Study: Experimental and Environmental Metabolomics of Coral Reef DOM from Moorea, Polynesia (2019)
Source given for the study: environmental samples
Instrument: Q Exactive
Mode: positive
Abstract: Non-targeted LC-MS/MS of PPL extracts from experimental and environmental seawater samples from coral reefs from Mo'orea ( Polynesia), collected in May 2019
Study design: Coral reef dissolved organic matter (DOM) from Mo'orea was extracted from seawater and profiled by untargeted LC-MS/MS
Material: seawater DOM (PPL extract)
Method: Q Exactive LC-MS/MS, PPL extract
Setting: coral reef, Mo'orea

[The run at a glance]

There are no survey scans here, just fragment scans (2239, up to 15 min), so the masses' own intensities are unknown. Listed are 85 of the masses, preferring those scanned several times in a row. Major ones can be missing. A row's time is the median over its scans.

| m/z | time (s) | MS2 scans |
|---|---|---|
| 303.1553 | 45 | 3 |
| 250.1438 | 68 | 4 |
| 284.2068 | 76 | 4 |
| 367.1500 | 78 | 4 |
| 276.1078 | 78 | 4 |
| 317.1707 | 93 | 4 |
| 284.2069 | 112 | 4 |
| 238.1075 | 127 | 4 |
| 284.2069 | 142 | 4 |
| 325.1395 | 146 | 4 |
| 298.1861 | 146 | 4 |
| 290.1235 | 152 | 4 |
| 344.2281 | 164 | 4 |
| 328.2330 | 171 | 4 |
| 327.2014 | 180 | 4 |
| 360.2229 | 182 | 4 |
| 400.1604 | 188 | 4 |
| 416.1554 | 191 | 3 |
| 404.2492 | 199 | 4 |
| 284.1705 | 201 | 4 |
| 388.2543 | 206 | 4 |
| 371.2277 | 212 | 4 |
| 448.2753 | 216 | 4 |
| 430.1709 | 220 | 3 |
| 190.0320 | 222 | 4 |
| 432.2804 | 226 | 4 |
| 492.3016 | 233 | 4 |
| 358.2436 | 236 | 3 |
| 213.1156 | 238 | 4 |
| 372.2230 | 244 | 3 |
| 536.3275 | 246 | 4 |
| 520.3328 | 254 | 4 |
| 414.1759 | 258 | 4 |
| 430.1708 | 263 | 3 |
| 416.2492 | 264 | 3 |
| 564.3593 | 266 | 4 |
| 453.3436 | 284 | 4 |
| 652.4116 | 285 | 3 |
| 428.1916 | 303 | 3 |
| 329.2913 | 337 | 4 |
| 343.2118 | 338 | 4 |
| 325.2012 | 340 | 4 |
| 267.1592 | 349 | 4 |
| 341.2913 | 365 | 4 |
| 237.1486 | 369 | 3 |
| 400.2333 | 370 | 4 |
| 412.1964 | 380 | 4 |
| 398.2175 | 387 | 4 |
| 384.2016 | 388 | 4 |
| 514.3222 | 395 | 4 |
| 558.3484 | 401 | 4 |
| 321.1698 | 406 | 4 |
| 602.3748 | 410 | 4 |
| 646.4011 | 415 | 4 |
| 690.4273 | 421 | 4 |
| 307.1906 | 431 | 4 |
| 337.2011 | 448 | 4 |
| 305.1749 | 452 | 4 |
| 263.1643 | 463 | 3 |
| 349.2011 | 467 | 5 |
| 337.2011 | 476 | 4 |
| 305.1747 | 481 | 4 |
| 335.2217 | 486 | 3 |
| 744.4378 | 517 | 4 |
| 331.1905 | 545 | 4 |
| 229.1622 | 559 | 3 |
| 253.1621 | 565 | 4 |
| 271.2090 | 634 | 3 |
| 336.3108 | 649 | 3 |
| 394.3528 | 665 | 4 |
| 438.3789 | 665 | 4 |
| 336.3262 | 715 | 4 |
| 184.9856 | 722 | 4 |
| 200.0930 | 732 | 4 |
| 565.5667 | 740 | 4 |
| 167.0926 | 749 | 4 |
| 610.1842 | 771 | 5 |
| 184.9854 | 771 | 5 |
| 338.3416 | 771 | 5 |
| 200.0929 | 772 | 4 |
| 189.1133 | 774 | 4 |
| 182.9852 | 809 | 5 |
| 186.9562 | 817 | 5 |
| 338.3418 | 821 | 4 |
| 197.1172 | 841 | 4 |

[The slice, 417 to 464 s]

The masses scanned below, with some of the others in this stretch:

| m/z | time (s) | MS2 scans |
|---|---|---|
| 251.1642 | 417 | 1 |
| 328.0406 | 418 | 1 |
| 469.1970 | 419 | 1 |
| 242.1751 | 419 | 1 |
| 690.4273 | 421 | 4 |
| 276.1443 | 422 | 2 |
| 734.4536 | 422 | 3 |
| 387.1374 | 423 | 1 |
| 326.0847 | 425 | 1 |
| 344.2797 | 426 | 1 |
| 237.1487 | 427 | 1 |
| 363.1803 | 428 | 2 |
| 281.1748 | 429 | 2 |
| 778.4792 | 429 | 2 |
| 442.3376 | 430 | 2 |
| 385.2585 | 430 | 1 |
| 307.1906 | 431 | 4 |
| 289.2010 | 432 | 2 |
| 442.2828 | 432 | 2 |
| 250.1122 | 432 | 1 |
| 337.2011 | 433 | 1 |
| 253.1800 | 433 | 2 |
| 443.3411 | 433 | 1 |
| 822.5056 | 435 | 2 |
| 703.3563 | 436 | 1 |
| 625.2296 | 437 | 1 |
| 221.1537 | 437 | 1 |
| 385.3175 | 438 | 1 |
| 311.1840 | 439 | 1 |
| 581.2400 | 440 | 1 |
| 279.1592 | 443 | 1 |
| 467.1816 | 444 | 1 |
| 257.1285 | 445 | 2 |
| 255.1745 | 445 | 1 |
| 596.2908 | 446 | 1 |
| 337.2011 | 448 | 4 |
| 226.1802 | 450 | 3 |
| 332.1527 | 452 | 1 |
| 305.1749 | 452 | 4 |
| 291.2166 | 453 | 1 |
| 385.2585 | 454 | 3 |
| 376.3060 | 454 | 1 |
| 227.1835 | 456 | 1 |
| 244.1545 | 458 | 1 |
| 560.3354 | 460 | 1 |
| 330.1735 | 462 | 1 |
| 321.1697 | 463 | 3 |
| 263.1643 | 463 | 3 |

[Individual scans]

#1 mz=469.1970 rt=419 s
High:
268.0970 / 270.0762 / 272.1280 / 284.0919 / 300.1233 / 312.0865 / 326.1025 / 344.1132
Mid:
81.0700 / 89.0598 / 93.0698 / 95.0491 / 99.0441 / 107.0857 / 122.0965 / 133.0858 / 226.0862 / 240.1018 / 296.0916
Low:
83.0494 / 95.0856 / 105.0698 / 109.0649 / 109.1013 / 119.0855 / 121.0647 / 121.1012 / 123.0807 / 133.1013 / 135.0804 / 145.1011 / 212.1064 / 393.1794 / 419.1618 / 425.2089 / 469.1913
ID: The ion is C25H29N2O7+. Estimated probability 0.94.
Assigned peaks: 81.0700 C6H9+; 93.0698 C7H9+; 95.0491 C6H7O+; 95.0856 C7H11+; 99.0441 C5H7O2+; 105.0698 C8H9+; 107.0857 C8H11+; 109.0649 C7H9O+; 109.1013 C8H13+; 119.0855 C9H11+; 121.1012 C9H13+; 122.0965 C8H12N+; 123.0807 C8H11O+; 133.1013 C10H13+; 135.0804 C9H11O+; 212.1064 C14H14NO+; 226.0862 C14H12NO2+; 240.1018 C15H14NO2+; 268.0970 C16H14NO3+; 270.0762 C15H12NO4+ (C10H17NO3 lost); 272.1280 C16H18NO3+ (C9H11NO4 lost); 284.0919 C16H14NO4+ (C9H15NO3 lost); 296.0916 C17H14NO4+ (C8H15NO3 lost); 300.1233 C17H18NO4+ (C8H11NO3 lost); 312.0865 C17H14NO5+ (C8H15NO2 lost); 326.1025 C18H16NO5+ (C7H13NO2 lost); 344.1132 C18H18NO6+ (C7H11NO lost)

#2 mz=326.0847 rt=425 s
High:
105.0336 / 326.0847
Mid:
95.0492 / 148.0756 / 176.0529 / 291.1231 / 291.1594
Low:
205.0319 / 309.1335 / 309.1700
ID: Formula candidates: C18H16NO3S+, score 0.81; C12H17NNaO8+, score 0.18. Top candidate: [M+H]+ of C18H15NO3S. Under C18H16NO3S+: fragment formulas: 176.0529 C10H10NS+, 148.0756 C9H10NO+, 105.0336 C7H5O+, 95.0492 C6H7O+.

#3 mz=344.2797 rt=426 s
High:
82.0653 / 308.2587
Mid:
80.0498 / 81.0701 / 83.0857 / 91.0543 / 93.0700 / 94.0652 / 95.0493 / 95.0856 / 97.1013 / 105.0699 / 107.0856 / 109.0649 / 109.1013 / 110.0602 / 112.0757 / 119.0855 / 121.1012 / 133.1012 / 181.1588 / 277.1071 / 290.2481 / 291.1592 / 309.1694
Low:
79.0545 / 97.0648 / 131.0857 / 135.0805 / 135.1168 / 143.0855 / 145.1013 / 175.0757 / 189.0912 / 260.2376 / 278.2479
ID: The ion is C19H38NO4+. Estimated probability 0.99.
Assigned peaks: 79.0545 C6H7+; 80.0498 C5H6N+; 81.0701 C6H9+; 82.0653 C5H8N+; 83.0857 C6H11+; 91.0543 C7H7+; 93.0700 C7H9+; 94.0652 C6H8N+; 95.0493 C6H7O+; 95.0856 C7H11+; 97.0648 C6H9O+; 97.1013 C7H13+; 105.0699 C8H9+; 107.0856 C8H11+; 109.0649 C7H9O+; 109.1013 C8H13+; 110.0602 C6H8NO+; 112.0757 C6H10NO+; 119.0855 C9H11+; 121.1012 C9H13+; 131.0857 C10H11+; 133.1012 C10H13+; 135.1168 C10H15+; 143.0855 C11H11+; 145.1013 C11H13+; 181.1588 C12H21O+ (C7H17NO3 lost); 260.2376 C18H30N+; 278.2479 C18H32NO+; 290.2481 C19H32NO+ (3 H2O lost); 308.2587 C19H34NO2+ (2 H2O lost)

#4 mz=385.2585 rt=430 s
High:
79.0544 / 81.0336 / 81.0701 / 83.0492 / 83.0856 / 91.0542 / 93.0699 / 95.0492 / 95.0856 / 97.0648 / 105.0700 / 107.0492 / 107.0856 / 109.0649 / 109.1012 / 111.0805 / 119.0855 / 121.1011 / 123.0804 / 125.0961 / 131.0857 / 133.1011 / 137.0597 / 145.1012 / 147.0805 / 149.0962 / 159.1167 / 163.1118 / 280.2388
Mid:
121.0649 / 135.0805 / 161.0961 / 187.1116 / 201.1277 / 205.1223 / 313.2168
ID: Likely formula C21H36O6 ([M+H]+, ion C21H37O6+). Estimated probability 0.96.
Assigned peaks: 79.0544 C6H7+; 81.0336 C5H5O+; 81.0701 C6H9+; 83.0492 C5H7O+; 83.0856 C6H11+; 91.0542 C7H7+; 93.0699 C7H9+; 95.0492 C6H7O+; 95.0856 C7H11+; 97.0648 C6H9O+; 105.0700 C8H9+; 107.0492 C7H7O+; 107.0856 C8H11+; 109.0649 C7H9O+; 109.1012 C8H13+; 111.0805 C7H11O+; 119.0855 C9H11+; 121.0649 C8H9O+; 121.1011 C9H13+; 123.0804 C8H11O+; 125.0961 C8H13O+; 131.0857 C10H11+; 133.1011 C10H13+; 135.0805 C9H11O+; 137.0597 C8H9O2+; 145.1012 C11H13+; 147.0805 C10H11O+; 149.0962 C10H13O+; 159.1167 C12H15+; 161.0961 C11H13O+; 163.1118 C11H15O+; 187.1116 C13H15O+; 201.1277 C14H17O+; 205.1223 C13H17O2+; 313.2168 C21H29O2+

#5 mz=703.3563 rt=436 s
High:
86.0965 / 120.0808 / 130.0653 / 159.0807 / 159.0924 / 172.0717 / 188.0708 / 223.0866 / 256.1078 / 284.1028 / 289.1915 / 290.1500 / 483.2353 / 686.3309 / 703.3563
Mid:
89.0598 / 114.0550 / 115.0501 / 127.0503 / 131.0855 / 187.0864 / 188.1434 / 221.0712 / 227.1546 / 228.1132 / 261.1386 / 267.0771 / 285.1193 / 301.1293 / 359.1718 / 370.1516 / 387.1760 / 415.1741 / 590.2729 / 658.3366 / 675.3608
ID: Likely formula C36H46N8O7 ([M+H]+, ion C36H47N8O7+). Estimated probability 0.98. Likely class: Carboxylic acids and derivatives.
Assigned peaks: 86.0965 C5H12N+; 114.0550 C5H8NO2+; 115.0501 C4H7N2O2+; 120.0808 C8H10N+; 127.0503 C5H7N2O2+; 130.0653 C9H8N+; 131.0855 C10H11+; 159.0807 C11H11O+; 159.0924 C10H11N2+; 172.0717 C6H10N3O3+; 187.0864 C11H11N2O+; 188.0708 C11H10NO2+; 188.1434 C13H18N+; 221.0712 C14H9N2O+; 223.0866 C14H11N2O+; 227.1546 C15H19N2+; 228.1132 C13H14N3O+; 256.1078 C14H14N3O2+; 261.1386 C18H17N2+; 267.0771 C15H11N2O3+; 284.1028 C15H14N3O3+; 285.1193 C11H17N4O5+; 289.1915 C17H25N2O2+; 290.1500 C15H20N3O3+; 370.1516 C18H20N5O4+; 387.1760 C15H25N5O7+•; 483.2353 C24H31N6O5+; 590.2729 C30H36N7O6+ (C6H11NO lost); 658.3366 C35H44N7O6+ (CH3NO lost); 675.3608 C35H47N8O6+ (CO lost); 686.3309 C36H44N7O7+ (NH3 lost); 703.3563 C36H47N8O7+ (precursor)

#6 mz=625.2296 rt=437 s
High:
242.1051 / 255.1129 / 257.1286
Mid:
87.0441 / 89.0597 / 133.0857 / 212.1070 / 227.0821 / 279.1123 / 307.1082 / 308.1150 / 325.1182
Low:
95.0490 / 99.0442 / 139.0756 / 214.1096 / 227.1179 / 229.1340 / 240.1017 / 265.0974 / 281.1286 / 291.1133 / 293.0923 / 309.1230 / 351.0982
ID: Fragments with one fitting formula: 133.0857 C6H13O3+, 89.0597 C4H9O2+, 87.0441 C4H7O2+. Formula candidates: C21H41N2O19+, score 0.20.

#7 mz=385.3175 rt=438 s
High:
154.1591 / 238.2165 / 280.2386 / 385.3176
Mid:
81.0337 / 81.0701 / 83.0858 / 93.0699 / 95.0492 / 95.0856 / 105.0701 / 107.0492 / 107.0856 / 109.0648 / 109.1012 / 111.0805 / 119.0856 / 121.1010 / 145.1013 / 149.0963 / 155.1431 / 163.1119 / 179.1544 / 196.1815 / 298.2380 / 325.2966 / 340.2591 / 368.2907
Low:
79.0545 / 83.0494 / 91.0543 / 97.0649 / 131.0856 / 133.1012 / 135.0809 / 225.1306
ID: Best ion formula, uncertain: C20H41N4O3+. Estimated probability 0.76.
Assigned peaks: 79.0545 C6H7+; 81.0337 C5H5O+; 81.0701 C6H9+; 83.0494 C5H7O+; 83.0858 C6H11+; 91.0543 C7H7+; 93.0699 C7H9+; 95.0492 C6H7O+; 95.0856 C7H11+; 97.0649 C6H9O+; 105.0701 C8H9+; 107.0492 C7H7O+; 107.0856 C8H11+; 109.0648 C7H9O+; 109.1012 C8H13+; 111.0805 C7H11O+; 119.0856 C9H11+; 121.1010 C9H13+; 131.0856 C10H11+; 133.1012 C10H13+; 135.0809 C9H11O+; 145.1013 C11H13+; 149.0963 C10H13O+; 154.1591 C10H20N+; 155.1431 C10H19O+; 163.1119 C11H15O+; 179.1544 C11H19N2+; 196.1815 C11H22N3+ (C9H19NO3 lost); 238.2165 C15H28NO+ (C5H13N3O2 lost); 280.2386 C16H30N3O+ (C4H11NO2 lost); 298.2380 C17H32NO3+ (C3H9N3 lost); 325.2966 C18H37N4O+ (C2H4O2 lost); 340.2591 C18H34N3O3+ (C2H7N lost); 368.2907 C20H38N3O3+ (NH3 lost); 385.3176 C20H41N4O3+ (precursor)

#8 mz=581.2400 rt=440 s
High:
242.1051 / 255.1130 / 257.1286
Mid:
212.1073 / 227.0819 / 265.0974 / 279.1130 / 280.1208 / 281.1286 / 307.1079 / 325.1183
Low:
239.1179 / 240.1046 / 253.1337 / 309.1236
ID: Formula candidates: C33H33N4O6+, score 0.36.

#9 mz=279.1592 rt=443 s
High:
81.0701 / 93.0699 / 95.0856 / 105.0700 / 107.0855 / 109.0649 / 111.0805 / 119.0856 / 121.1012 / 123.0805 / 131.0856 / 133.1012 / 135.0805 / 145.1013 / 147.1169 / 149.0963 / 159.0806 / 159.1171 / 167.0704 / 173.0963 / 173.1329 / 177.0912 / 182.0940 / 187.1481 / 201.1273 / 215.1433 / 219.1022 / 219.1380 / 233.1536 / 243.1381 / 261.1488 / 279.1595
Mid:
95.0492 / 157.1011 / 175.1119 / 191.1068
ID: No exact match. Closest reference: parthenolide, C=C1C(=O)OC2C1CCC(C)=CCCC1(C)OC21 ([M+H]+ 249.1485), shifted by +30.0106 (+CH2O). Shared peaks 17, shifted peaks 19. So [M+H]+ of C16H22O4. The link is tentative.
Assigned peaks: 81.0701 C6H9+ (C10H14O4 lost); 93.0699 C7H9+ (C9H14O4 lost); 95.0856 C7H11+ (C9H12O4 lost); 105.0700 C8H9+ (C8H14O4 lost); 107.0855 C8H11+ (C8H12O4 lost); 109.0649 C7H9O+ (C9H14O3 lost); 111.0805 C7H11O+ (C9H12O3 lost); 119.0856 C9H11+ (C7H12O4 lost); 121.1012 C9H13+ (C7H10O4 lost); 123.0805 C8H11O+ (C8H12O3 lost); 131.0856 C10H11+ (C6H12O4 lost); 133.1012 C10H13+ (C6H10O4 lost); 135.0805 C9H11O+ (C7H12O3 lost); 145.1013 C11H13+ (C5H10O4 lost); 147.1169 C11H15+ (C5H8O4 lost); 149.0963 C10H13O+ (C6H10O3 lost); 157.1011 C12H13+ (C4H10O4 lost); 159.0806 C11H11O+ (C5H12O3 lost); 159.1171 C12H15+ (C4H8O4 lost); 167.0704 C9H11O3+ (C7H12O lost); 173.0963 C12H13O+ (C4H10O3 lost); 175.1119 C12H15O+ (C4H8O3 lost); 177.0912 C11H13O2+ (C5H10O2 lost); 187.1481 C14H19+ (C2H4O4 lost); 191.1068 C12H15O2+ (C4H8O2 lost); 201.1273 C14H17O+ (C2H6O3 lost); 215.1433 C15H19O+ (CH2O2 + H2O lost); 219.1022 C13H15O3+ (C3H8O lost); 219.1380 C14H19O2+ (C2H4O2 lost); 233.1536 C15H21O2+ (CH2O2 lost); 243.1381 C16H19O2+ (2 H2O lost); 261.1488 C16H21O3+ (H2O lost); 279.1595 C16H23O4+ (precursor)

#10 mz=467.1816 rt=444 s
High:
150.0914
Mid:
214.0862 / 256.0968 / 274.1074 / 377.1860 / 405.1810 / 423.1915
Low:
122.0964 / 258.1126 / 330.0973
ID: Best ion formula, uncertain: C25H27N2O7+. Estimated probability 0.72.
Assigned peaks: 150.0914 C9H12NO+; 214.0862 C13H12NO2+; 256.0968 C15H14NO3+; 274.1074 C15H16NO4+ (C10H11NO3 lost); 377.1860 C23H25N2O3+ (C2H2O4 lost); 405.1810 C24H25N2O4+ (CH2O3 lost); 423.1915 C24H27N2O5+ (CO2 lost)

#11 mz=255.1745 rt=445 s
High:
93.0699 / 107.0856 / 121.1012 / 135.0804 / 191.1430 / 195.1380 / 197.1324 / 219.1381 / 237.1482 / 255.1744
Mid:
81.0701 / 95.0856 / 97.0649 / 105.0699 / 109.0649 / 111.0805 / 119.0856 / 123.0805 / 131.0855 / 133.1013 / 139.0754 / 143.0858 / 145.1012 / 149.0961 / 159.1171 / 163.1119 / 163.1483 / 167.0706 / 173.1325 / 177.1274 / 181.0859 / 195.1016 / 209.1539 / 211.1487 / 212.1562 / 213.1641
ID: The ion is C18H23O+. May be an in-source fragment. Estimated probability 0.96.
Assigned peaks: 81.0701 C6H9+ (C12H14O lost); 93.0699 C7H9+ (C11H14O lost); 95.0856 C7H11+ (C11H12O lost); 97.0649 C6H9O+ (C12H14 lost); 105.0699 C8H9+ (C10H14O lost); 107.0856 C8H11+ (C10H12O lost); 109.0649 C7H9O+ (C11H14 lost); 111.0805 C7H11O+ (C11H12 lost); 119.0856 C9H11+ (C9H12O lost); 121.1012 C9H13+ (C9H10O lost); 123.0805 C8H11O+ (C10H12 lost); 131.0855 C10H11+ (C8H12O lost); 133.1013 C10H13+ (C8H10O lost); 135.0804 C9H11O+ (C9H12 lost); 143.0858 C11H11+ (C7H12O lost); 145.1012 C11H13+ (C7H10O lost); 149.0961 C10H13O+ (C8H10 lost); 159.1171 C12H15+ (C6H8O lost); 163.1119 C11H15O+ (C7H8 lost); 163.1483 C12H19+ (C6H4O lost); 173.1325 C13H17+ (C5H6O lost); 177.1274 C12H17O+ (C6H6 lost); 191.1430 C13H19O+ (C5H4 lost); 197.1324 C15H17+ (C3H6O lost); 211.1487 C16H19+ (C2H4O lost); 212.1562 C16H20+•; 213.1641 C16H21+ (C2H2O lost); 255.1744 C18H23O+ (precursor)

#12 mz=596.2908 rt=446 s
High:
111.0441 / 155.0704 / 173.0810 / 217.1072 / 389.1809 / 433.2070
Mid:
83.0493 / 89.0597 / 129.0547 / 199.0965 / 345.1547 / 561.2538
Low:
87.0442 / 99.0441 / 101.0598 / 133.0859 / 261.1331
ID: Likely formula C26H42O14 ([M+NH4]+, ion C26H46NO14+). Estimated probability 0.91. Likely class: Carboxylic acids and derivatives.
Possible structures for C26H42O14 [M+NH4]+ (probability): O=C(O)CCCCC(=O)OCCOCCOC(=O)CCCCC(=O)OCCOCCOC(=O)CCCCC(=O)O (in silico): 0.19; not listed: 0.81
Assigned peaks: 83.0493 C5H7O+; 89.0597 C4H9O2+; 111.0441 C6H7O2+; 129.0547 C6H9O3+; 155.0704 C8H11O3+; 173.0810 C8H13O4+; 199.0965 C10H15O4+; 217.1072 C10H17O5+; 261.1331 C12H21O6+; 345.1547 C16H25O8+; 389.1809 C18H29O9+; 433.2070 C20H33O10+ (C6H13NO4 lost); 561.2538 C26H41O13+ (H2O + NH3 lost)

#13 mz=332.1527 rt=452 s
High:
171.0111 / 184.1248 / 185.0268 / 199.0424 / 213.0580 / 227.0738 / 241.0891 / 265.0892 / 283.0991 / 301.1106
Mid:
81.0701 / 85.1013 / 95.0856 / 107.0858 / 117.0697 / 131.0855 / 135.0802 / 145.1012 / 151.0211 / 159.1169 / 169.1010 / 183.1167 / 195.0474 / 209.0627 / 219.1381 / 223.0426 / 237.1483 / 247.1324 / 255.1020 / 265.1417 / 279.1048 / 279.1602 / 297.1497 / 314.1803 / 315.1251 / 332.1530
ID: The ion is C15H26NO5S+. Estimated probability 0.99. Likely class: Benzene and substituted derivatives.
Assigned peaks: 81.0701 C6H9+; 85.1013 C6H13+; 95.0856 C7H11+; 107.0858 C8H11+; 117.0697 C9H9+; 131.0855 C10H11+; 135.0802 C9H11O+ (C6H15NO4S lost); 145.1012 C11H13+; 151.0211 C8H7OS+; 159.1169 C12H15+; 169.1010 C13H13+; 171.0111 C7H7O3S+ (C8H19NO2 lost); 183.1167 C14H15+; 184.1248 C14H16+•; 185.0268 C8H9O3S+ (C7H17NO2 lost); 199.0424 C9H11O3S+ (C6H15NO2 lost); 213.0580 C10H13O3S+ (C5H13NO2 lost); 219.1381 C14H19O2+; 227.0738 C11H15O3S+ (C4H11NO2 lost); 237.1483 C14H21O3+ (CH5NO2S lost); 241.0891 C12H17O3S+ (C3H9NO2 lost); 247.1324 C15H19O3+; 265.0892 C14H17O3S+; 279.1048 C15H19O3S+ (2 H2O + NH3 lost); 283.0991 C14H19O4S+; 301.1106 C14H21O5S+ (CH5N lost); 332.1530 C15H26NO5S+ (precursor)

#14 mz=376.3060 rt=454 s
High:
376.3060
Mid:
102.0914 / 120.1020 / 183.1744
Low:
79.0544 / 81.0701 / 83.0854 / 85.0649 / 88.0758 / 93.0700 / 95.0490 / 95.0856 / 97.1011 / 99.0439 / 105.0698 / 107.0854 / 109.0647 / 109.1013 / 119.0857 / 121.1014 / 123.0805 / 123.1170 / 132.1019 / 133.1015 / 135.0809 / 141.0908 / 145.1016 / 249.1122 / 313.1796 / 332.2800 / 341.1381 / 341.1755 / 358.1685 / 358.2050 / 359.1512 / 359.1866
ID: Likely formula C20H42NO5 ([M]+, ion C20H42NO5+). Estimated probability 0.70.
Assigned peaks: 79.0544 C6H7+; 81.0701 C6H9+; 83.0854 C6H11+; 85.0649 C5H9O+; 88.0758 C4H10NO+; 93.0700 C7H9+; 95.0490 C6H7O+; 95.0856 C7H11+; 97.1011 C7H13+; 99.0439 C5H7O2+; 102.0914 C5H12NO+; 105.0698 C8H9+; 107.0854 C8H11+; 109.0647 C7H9O+; 109.1013 C8H13+; 119.0857 C9H11+; 120.1020 C5H14NO2+; 121.1014 C9H13+; 123.0805 C8H11O+; 123.1170 C9H15+; 132.1019 C6H14NO2+; 133.1015 C10H13+; 135.0809 C9H11O+; 141.0908 C8H13O2+; 145.1016 C11H13+; 183.1744 C12H23O+ (C8H19NO4 lost); 332.2800 C18H38NO4+ (C2H4O lost); 376.3060 C20H42NO5+ (precursor)

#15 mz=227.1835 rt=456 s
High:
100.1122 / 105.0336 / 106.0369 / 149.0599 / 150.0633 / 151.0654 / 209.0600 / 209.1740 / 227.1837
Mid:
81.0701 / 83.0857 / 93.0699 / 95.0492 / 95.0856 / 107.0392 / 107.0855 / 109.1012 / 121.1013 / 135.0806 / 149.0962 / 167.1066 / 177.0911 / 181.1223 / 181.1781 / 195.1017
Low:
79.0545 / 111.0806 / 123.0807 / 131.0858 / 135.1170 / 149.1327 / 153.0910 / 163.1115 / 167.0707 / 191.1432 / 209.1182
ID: The ion is C13H24NO2+. What was isolated is the M+1 isotope of that ion.

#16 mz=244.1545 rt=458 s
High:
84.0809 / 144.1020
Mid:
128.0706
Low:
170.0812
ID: Level 2: Icaridin acid | C12H21NO4 | [M+H]+ | CCC(C)OC(=O)N1CCCCC1CC(=O)O Regioisomers cannot be ruled out by MS2.
Assigned peaks: 84.0809 C5H10N+ tetrahydropyridinium (piperidine type); 128.0706 C6H10NO2+ (C6H12O2 lost); 144.1020 C7H14NO2+ (piece *N1CCCCC1CC(=O)O); 170.0812 C8H12NO3+ (piece *C(=O)N1CCCCC1CC(=O)O)

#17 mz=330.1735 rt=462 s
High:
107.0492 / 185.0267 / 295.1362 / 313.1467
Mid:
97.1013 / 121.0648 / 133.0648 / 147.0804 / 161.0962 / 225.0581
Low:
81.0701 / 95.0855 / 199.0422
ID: The ion is C16H28NO4S+. Estimated probability 1.00.
Assigned peaks: 97.1013 C7H13+; 107.0492 C7H7O+; 121.0648 C8H9O+; 133.0648 C9H9O+; 147.0804 C10H11O+; 161.0962 C11H13O+; 185.0267 C8H9O3S+ (C8H19NO lost); 199.0422 C9H11O3S+ (C7H17NO lost); 295.1362 C16H23O3S+ (H2O + NH3 lost); 313.1467 C16H25O4S+ (NH3 lost)

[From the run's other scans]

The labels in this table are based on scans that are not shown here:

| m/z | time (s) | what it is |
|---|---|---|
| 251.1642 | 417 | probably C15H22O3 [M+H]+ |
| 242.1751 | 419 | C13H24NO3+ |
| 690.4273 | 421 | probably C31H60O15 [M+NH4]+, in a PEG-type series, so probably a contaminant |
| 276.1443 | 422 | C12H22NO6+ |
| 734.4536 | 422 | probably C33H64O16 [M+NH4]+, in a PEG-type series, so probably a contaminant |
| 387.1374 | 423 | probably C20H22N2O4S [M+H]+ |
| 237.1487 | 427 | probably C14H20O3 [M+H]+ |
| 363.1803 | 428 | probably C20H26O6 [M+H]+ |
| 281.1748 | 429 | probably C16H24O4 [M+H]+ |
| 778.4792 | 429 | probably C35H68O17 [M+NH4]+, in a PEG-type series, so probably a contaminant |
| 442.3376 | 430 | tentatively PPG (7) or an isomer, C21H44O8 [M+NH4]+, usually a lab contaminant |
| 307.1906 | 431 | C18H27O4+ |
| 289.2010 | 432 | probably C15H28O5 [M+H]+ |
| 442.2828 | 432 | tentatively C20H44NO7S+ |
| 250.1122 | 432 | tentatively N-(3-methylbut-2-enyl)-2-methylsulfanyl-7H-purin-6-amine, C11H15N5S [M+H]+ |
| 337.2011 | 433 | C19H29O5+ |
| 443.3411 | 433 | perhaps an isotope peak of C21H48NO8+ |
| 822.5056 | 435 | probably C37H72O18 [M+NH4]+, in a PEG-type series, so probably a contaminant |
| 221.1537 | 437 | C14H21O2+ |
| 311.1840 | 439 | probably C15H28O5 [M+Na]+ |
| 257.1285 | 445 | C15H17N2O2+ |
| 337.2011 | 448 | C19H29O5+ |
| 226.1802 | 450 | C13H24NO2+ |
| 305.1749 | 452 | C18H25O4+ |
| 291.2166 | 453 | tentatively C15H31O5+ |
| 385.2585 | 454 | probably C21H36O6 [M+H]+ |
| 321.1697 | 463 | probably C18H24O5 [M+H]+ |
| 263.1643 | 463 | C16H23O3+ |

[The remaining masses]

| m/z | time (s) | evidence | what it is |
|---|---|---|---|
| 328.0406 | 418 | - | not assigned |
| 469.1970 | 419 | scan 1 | C25H29N2O7+ |
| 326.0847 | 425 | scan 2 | not assigned |
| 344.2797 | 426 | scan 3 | C19H38NO4+ |
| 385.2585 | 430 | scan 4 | probably C21H36O6 [M+H]+ |
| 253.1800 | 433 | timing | probably [M+H-2H2O]+ of the molecule that gives 289.2010 (C15H28O5) |
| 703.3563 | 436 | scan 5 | probably C36H46N8O7 [M+H]+ |
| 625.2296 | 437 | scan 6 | not assigned |
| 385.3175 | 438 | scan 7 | tentatively C20H41N4O3+ |
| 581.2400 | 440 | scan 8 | not assigned |
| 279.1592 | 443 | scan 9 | probably C16H22O4 [M+H]+ |
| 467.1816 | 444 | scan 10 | tentatively C25H27N2O7+ |
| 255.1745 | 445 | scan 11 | probably C18H23O+ |
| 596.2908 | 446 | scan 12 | probably C26H42O14 [M+NH4]+ |
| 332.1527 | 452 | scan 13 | C15H26NO5S+ |
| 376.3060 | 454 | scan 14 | probably C20H42NO5 [M]+ |
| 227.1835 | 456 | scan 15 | perhaps an isotope peak of C13H24NO2+ |
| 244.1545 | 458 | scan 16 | putatively Icaridin acid, C12H21NO4 [M+H]+ |
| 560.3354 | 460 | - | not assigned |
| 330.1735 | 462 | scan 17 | C16H28NO4S+ |

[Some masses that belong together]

- At 432 s, 2 masses probably come from one molecule, C15H28O5: 289.2010 [M+H]+ and 253.1800 [M+H-2H2O]+.